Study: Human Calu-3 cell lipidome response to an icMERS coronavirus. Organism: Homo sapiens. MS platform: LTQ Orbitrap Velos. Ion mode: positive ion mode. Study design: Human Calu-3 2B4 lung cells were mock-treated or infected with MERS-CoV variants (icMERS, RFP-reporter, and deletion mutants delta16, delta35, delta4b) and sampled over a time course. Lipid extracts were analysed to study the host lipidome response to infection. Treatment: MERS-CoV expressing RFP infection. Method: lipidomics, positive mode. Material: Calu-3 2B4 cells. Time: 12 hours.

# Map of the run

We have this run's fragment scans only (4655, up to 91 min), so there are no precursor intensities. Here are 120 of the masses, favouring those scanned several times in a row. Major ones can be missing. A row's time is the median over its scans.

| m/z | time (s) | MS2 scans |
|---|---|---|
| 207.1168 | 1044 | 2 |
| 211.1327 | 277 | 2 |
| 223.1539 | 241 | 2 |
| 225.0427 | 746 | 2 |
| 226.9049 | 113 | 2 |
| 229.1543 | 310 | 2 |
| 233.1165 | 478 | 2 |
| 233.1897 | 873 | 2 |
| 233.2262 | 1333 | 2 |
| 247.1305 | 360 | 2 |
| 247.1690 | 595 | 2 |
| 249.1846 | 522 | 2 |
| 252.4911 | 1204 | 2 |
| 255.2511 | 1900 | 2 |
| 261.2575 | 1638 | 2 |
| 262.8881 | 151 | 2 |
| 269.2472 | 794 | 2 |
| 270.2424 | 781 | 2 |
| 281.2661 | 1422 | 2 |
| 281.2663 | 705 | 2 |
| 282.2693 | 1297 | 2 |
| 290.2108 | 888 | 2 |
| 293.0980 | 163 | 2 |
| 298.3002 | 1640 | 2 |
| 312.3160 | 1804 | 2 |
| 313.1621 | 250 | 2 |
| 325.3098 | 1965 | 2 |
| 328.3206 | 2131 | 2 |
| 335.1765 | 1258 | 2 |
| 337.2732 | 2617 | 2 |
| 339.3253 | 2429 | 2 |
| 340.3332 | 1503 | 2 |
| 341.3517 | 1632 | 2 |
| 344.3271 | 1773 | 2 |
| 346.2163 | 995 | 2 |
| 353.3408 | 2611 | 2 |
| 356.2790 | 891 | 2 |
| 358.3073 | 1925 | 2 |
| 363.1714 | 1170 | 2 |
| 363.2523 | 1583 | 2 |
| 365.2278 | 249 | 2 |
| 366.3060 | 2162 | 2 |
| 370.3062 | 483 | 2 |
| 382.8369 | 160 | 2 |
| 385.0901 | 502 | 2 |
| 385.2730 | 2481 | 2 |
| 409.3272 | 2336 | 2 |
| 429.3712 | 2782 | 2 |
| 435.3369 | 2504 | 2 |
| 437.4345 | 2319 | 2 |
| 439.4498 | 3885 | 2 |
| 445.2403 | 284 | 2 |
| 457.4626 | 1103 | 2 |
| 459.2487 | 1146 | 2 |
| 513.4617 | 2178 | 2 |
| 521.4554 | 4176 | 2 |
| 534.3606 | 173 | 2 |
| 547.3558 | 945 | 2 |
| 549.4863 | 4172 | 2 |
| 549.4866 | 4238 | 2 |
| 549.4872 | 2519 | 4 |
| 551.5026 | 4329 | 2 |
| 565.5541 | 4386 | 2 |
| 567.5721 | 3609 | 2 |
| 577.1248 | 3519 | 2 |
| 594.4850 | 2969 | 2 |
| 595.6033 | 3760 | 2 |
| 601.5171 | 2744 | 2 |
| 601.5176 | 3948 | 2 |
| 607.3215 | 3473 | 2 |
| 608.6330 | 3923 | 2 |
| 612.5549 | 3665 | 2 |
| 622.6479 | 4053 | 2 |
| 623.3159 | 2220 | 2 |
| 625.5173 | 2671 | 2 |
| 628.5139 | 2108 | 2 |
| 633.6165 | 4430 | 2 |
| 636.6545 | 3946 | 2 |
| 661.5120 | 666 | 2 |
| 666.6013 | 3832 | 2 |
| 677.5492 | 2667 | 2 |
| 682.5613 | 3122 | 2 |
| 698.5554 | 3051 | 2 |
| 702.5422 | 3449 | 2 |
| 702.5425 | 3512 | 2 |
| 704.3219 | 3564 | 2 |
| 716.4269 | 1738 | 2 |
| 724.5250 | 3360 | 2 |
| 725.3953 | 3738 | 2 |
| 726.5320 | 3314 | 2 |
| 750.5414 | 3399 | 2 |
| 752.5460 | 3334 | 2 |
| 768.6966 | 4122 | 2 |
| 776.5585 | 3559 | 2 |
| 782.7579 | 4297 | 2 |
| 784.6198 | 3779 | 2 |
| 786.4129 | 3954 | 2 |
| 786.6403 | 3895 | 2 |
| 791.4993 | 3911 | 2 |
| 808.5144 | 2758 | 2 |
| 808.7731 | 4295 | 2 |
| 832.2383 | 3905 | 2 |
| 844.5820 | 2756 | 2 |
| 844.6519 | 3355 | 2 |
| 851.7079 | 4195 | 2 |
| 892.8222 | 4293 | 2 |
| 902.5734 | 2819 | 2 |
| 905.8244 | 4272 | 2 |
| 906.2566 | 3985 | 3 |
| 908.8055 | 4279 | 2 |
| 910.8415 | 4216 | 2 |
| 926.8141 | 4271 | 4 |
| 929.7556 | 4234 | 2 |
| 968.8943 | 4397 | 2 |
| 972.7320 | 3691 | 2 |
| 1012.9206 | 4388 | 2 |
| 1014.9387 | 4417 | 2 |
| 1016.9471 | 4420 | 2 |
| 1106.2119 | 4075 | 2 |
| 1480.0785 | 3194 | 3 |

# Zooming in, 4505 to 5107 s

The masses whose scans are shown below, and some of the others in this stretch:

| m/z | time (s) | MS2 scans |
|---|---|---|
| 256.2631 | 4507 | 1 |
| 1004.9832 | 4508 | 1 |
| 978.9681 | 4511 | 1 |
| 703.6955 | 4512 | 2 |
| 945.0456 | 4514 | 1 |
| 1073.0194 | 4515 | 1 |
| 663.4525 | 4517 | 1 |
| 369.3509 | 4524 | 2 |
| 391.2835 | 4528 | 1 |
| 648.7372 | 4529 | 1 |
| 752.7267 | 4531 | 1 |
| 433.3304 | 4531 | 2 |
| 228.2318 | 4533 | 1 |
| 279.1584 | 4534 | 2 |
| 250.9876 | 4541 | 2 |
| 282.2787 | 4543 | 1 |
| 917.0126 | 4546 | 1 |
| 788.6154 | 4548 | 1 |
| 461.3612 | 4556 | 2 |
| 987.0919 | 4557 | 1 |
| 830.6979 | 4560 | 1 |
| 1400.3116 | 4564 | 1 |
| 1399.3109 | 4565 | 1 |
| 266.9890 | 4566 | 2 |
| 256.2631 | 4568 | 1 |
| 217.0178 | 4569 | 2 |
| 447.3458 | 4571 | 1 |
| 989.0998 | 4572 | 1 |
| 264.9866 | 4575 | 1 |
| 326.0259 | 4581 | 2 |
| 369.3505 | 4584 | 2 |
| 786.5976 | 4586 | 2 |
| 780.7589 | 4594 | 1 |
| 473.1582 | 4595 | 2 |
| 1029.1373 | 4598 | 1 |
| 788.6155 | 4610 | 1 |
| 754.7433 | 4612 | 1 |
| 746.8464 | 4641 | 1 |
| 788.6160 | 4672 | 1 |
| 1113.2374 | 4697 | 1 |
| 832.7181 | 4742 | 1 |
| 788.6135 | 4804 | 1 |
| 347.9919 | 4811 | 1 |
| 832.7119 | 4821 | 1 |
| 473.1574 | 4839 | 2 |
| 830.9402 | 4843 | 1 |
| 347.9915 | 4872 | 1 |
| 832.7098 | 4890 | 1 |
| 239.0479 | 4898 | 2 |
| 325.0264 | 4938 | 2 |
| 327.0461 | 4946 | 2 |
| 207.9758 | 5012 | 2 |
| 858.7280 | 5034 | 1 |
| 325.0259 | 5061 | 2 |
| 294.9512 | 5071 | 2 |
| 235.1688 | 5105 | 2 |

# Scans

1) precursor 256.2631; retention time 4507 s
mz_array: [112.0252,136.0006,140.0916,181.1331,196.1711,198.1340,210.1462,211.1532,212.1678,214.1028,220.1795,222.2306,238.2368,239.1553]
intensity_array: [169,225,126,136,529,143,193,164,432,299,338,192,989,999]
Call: Best ion formula, uncertain: C16H34NO+. Much of the strong signal is not assigned to this ion.

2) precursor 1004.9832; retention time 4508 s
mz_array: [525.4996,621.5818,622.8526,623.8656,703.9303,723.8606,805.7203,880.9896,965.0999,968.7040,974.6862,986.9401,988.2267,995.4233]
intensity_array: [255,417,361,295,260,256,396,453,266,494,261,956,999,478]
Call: Best ion formula, uncertain: C65H128NO5+. The selected precursor is its M+2 isotope peak.

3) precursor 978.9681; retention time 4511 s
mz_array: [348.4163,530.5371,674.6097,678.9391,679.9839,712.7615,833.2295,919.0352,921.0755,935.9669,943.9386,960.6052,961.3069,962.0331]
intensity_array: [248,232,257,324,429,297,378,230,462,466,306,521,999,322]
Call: Best ion formula, uncertain: C63H126NO5+. The selected precursor is its M+2 isotope peak.

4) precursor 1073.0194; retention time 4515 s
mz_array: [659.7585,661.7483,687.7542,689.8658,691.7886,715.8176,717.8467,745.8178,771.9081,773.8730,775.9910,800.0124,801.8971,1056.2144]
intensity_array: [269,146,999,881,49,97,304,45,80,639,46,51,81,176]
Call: Best ion formula, uncertain: C69H134NO6+.

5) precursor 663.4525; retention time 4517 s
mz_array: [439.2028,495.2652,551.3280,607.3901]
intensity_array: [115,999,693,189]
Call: Tentatively Tris(2,4-di-tert-butylphenyl)phosphate, CC(C)(C)c1ccc(OP(=O)(Oc2ccc(C(C)(C)C)cc2C(C)(C)C)Oc2ccc(C(C)(C)C)cc2C(C)(C)C)c(C(C)(C)C)c1 (C42H63O4P, [M+H]+). Confidence 0.54. Likely class: Organic phosphoric acids and derivatives.
Peak formulas, by exact mass: 439.2028: C26H32O4P+ | 495.2652: C30H40O4P+ | 551.3280: C34H48O4P+ | 607.3901: C38H56O4P+ (C4H8 lost)
Possible structures for C42H63O4P [M+H]+ (probability): Tris(2,4-di-tert-butylphenyl)phosphate, CC(C)(C)c1ccc(OP(=O)(Oc2ccc(C(C)(C)C)cc2C(C)(C)C)Oc2ccc(C(C)(C)C)cc2C(C)(C)C)c(C(C)(C)C)c1, p=0.54 | tris(3,5-ditert-butylphenyl) phosphate, CC(C)(C)c1cc(OP(=O)(Oc2cc(C(C)(C)C)cc(C(C)(C)C)c2)Oc2cc(C(C)(C)C)cc(C(C)(C)C)c2)cc(C(C)(C)C)c1, p=0.04 | other, p=0.42

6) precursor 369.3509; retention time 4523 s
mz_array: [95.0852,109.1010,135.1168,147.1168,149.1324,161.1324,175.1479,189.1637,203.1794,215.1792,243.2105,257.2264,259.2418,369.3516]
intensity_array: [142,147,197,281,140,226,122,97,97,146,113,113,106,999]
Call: The ion is C27H45+. Confidence 1.00.
Peak formulas, by exact mass: 95.0852: C7H11+ | 109.1010: C8H13+ | 135.1168: C10H15+ | 147.1168: C11H15+ | 149.1324: C11H17+ | 161.1324: C12H17+ | 175.1479: C13H19+ | 189.1637: C14H21+ | 203.1794: C15H23+ | 215.1792: C16H23+ | 243.2105: C18H27+ | 257.2264: C19H29+ | 259.2418: C19H31+ | 369.3516: precursor

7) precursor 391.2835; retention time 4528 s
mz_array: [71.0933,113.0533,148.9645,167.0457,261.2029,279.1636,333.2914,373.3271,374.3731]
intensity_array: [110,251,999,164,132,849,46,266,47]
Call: Best ion formula, uncertain: C24H39O4+. A better scan would help confirm this. Much of the strong signal is not assigned to this ion.

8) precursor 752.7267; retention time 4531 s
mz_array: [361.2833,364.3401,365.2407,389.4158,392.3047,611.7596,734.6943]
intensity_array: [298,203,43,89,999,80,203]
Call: Best ion formula, uncertain: C51H94NO2+.

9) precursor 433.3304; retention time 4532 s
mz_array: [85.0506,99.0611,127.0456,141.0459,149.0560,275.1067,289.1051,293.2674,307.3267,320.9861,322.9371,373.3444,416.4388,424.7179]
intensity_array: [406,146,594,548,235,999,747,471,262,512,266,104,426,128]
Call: Best ion formula, uncertain: C27H45O4+. A better scan would help confirm this. Much of the strong signal is not assigned to this ion.

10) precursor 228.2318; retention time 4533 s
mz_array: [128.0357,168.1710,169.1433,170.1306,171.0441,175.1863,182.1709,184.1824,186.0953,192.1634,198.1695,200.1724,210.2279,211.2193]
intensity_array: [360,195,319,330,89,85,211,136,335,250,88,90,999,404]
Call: Best ion formula, uncertain: C14H30NO+. Much of the strong signal is not assigned to this ion.

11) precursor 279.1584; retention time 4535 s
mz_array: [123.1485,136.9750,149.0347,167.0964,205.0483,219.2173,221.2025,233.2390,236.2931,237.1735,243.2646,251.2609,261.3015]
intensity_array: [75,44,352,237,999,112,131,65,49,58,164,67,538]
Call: The ion is C16H23O4+. A better scan would help confirm this. Much of the strong signal is not assigned to this ion.

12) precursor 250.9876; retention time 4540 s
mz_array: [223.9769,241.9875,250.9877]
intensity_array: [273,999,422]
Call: Reads as inorganic or metal-containing ion. Confidence 0.80.

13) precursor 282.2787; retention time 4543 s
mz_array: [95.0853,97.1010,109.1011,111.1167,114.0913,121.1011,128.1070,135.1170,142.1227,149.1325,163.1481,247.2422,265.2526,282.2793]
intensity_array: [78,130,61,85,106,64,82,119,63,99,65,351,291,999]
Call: FA 18:1 amide, C18H35NO, [M+H]+ (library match).
Peak formulas, by exact mass: 95.0853: C7H11+ | 97.1010: C7H13+ | 109.1011: C8H13+ | 111.1167: C8H15+ | 114.0913: C6H12NO+ | 121.1011: C9H13+ | 128.1070: C7H14NO+ | 135.1170: C10H15+ | 142.1227: C8H16NO+ | 149.1325: C11H17+ | 247.2422: C18H31+ (H2O + NH3 lost) | 265.2526: C18H33O+ (NH3 lost) | 282.2793: precursor

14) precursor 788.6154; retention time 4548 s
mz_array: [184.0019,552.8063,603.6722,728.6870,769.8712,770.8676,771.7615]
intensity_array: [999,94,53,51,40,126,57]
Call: Best ion formula, uncertain: C44H87NO8P+.

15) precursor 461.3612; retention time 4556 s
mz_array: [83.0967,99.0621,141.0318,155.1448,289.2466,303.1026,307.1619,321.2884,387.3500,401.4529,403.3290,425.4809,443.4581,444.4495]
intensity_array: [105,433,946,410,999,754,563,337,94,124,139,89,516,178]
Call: Best ion formula, uncertain: C29H49O4+. A better scan would help confirm this. Much of the strong signal is not assigned to this ion.

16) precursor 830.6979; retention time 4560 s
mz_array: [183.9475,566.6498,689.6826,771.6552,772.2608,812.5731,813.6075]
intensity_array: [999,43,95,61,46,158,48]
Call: Best ion formula, uncertain: C48H97NO7P+. A better scan would help confirm this. Much of the strong signal is not assigned to this ion.

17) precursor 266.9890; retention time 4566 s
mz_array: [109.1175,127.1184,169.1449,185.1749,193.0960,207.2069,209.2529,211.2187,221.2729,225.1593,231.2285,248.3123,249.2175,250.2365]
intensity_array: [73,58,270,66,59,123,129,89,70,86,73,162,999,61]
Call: Reads as inorganic or metal-containing ion. A better scan would help confirm this. Confidence 0.78.

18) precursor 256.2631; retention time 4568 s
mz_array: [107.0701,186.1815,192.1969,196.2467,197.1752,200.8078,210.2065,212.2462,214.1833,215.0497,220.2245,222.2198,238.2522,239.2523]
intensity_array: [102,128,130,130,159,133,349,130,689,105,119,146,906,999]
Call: Best ion formula, uncertain: C16H34NO+. Much of the strong signal is not assigned to this ion.

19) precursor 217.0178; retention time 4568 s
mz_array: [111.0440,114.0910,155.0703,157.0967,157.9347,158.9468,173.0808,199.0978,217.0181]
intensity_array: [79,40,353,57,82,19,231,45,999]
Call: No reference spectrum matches. No confident formula. Small ions: 111.0440 C6H7O2+.

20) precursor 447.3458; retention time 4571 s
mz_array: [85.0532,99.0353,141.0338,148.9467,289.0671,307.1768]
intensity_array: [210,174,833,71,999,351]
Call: Best ion formula, uncertain: C28H47O4+. A better scan would help confirm this. Much of the strong signal is not assigned to this ion.

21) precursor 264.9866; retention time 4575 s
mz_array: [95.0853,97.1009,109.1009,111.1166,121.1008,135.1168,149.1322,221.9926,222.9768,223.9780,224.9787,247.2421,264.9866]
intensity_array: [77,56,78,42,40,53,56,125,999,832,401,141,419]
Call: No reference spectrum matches. No confident formula. Neutral losses: C2H2O to 222.9768.

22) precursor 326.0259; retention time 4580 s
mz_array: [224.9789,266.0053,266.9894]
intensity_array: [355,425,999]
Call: C12H12N3O4S2+ fits the precursor's mass; [M+H]+ of C12H11N3O4S2. Structure not assigned.
Peak formulas, by exact mass: 224.9789: C8H5N2O2S2+ | 266.0053: C10H8N3O2S2+ (C2H4O2 lost) | 266.9894: C10H7N2O3S2+ (C2H5NO lost)

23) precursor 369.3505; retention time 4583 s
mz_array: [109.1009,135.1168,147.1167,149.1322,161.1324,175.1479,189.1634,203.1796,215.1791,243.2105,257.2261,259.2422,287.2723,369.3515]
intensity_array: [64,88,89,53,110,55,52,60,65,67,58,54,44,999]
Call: The ion is C27H45+. Confidence 1.00. Likely class: Steroids and steroid derivatives.
Peak formulas, by exact mass: 109.1009: C8H13+ | 135.1168: C10H15+ | 147.1167: C11H15+ | 149.1322: C11H17+ | 161.1324: C12H17+ | 175.1479: C13H19+ | 189.1634: C14H21+ | 203.1796: C15H23+ | 215.1791: C16H23+ | 243.2105: C18H27+ | 257.2261: C19H29+ | 259.2422: C19H31+ | 287.2723: C21H35+ (C6H10 lost) | 369.3515: precursor

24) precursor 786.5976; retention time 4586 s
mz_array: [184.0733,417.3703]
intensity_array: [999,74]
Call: The ion is C44H85NO8P+. Confidence 0.99. Likely class: Glycerophospholipids.
Peak formulas, by exact mass: 184.0733: C5H15NO4P+

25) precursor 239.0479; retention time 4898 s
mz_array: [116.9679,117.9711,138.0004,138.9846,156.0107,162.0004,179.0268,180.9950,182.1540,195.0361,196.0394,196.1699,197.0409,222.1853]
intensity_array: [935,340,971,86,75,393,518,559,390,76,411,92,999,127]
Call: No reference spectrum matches. No confident formula. Neutral losses: C2H4O2 to 179.0268.

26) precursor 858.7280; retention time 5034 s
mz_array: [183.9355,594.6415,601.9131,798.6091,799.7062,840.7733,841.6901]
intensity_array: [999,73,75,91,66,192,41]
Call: Best ion formula, uncertain: C50H101NO7P+. A better scan would help confirm this. Much of the strong signal is not assigned to this ion.

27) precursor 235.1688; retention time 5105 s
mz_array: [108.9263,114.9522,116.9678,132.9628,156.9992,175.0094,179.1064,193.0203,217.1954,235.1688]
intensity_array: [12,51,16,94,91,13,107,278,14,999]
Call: Best ion formula, uncertain: C15H23O2+. The call may need more than this one scan.

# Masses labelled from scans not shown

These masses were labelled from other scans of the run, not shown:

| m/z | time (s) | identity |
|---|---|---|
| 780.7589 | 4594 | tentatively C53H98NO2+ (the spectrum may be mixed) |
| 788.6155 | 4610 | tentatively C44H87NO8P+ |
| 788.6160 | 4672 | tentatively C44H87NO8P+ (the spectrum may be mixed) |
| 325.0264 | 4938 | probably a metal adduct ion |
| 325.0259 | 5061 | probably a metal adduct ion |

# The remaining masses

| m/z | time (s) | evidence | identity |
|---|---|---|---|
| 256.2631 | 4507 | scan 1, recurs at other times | tentatively C16H34NO+ (the spectrum may be mixed) (perhaps background, or a peak's tail) |
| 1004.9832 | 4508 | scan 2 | perhaps an isotope peak of C65H128NO5+ |
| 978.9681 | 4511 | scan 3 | perhaps an isotope peak of C63H126NO5+ |
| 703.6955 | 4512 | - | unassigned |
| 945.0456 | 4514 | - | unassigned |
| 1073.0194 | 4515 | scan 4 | tentatively C69H134NO6+ |
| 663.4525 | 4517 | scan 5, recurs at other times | tentatively Tris(2,4-di-tert-butylphenyl)phosphate, C42H63O4P [M+H]+, usually a lab contaminant (perhaps background, or a peak's tail) |
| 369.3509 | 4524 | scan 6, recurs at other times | C27H45+ (perhaps background, or a peak's tail) |
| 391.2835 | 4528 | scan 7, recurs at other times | tentatively C24H39O4+ (the spectrum may be mixed) (perhaps background, or a peak's tail) |
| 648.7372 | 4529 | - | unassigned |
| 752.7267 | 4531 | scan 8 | tentatively C51H94NO2+ |
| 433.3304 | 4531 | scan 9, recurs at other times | tentatively C27H45O4+ (the spectrum may be mixed) (perhaps background, or a peak's tail) |
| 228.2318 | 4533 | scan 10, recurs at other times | tentatively C14H30NO+ (the spectrum may be mixed) (perhaps background, or a peak's tail) |
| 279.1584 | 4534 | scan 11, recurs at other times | probably C16H23O4+ (the spectrum may be mixed) (perhaps background, or a peak's tail) |
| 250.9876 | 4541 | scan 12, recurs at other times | probably an inorganic or metal-containing ion (perhaps background, or a peak's tail) |
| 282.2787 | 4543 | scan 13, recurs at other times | putatively FA 18:1 amide, C18H35NO [M+H]+, usually a lab contaminant (perhaps background, or a peak's tail) |
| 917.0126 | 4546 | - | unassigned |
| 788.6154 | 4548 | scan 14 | tentatively C44H87NO8P+ |
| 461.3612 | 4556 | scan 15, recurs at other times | tentatively C29H49O4+ (the spectrum may be mixed) (perhaps background, or a peak's tail) |
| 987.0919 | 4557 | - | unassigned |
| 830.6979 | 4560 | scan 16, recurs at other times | tentatively C48H97NO7P+ (the spectrum may be mixed) (perhaps background, or a peak's tail) |
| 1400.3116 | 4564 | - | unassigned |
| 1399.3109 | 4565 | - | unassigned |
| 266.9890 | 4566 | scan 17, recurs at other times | probably an inorganic or metal-containing ion (perhaps background, or a peak's tail) |
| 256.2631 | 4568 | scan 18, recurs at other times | tentatively C16H34NO+ (the spectrum may be mixed) (perhaps background, or a peak's tail) |
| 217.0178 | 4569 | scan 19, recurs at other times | unassigned (perhaps background, or a peak's tail) |
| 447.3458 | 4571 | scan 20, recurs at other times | tentatively C28H47O4+ (the spectrum may be mixed) (perhaps background, or a peak's tail) |
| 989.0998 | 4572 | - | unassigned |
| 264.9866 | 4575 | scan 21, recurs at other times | unassigned (perhaps background, or a peak's tail) |
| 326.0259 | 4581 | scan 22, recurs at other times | probably C12H11N3O4S2 [M+H]+ (perhaps background, or a peak's tail) |
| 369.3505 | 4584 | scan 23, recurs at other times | C27H45+ (perhaps background, or a peak's tail) |
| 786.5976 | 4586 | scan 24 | C44H85NO8P+ |
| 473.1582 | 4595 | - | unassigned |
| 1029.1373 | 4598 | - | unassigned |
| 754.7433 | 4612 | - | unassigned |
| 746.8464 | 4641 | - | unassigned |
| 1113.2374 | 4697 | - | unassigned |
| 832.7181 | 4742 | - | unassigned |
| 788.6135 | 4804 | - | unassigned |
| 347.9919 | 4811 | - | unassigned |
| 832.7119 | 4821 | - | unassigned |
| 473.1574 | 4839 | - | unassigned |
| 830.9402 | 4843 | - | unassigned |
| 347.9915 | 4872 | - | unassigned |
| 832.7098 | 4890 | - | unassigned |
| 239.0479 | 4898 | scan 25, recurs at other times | unassigned (perhaps background, or a peak's tail) |
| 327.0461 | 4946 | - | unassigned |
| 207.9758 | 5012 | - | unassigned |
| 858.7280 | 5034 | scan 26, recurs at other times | tentatively C50H101NO7P+ (the spectrum may be mixed) (perhaps background, or a peak's tail) |
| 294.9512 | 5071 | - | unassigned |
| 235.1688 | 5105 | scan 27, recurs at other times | tentatively C15H23O2+ (perhaps background, or a peak's tail) |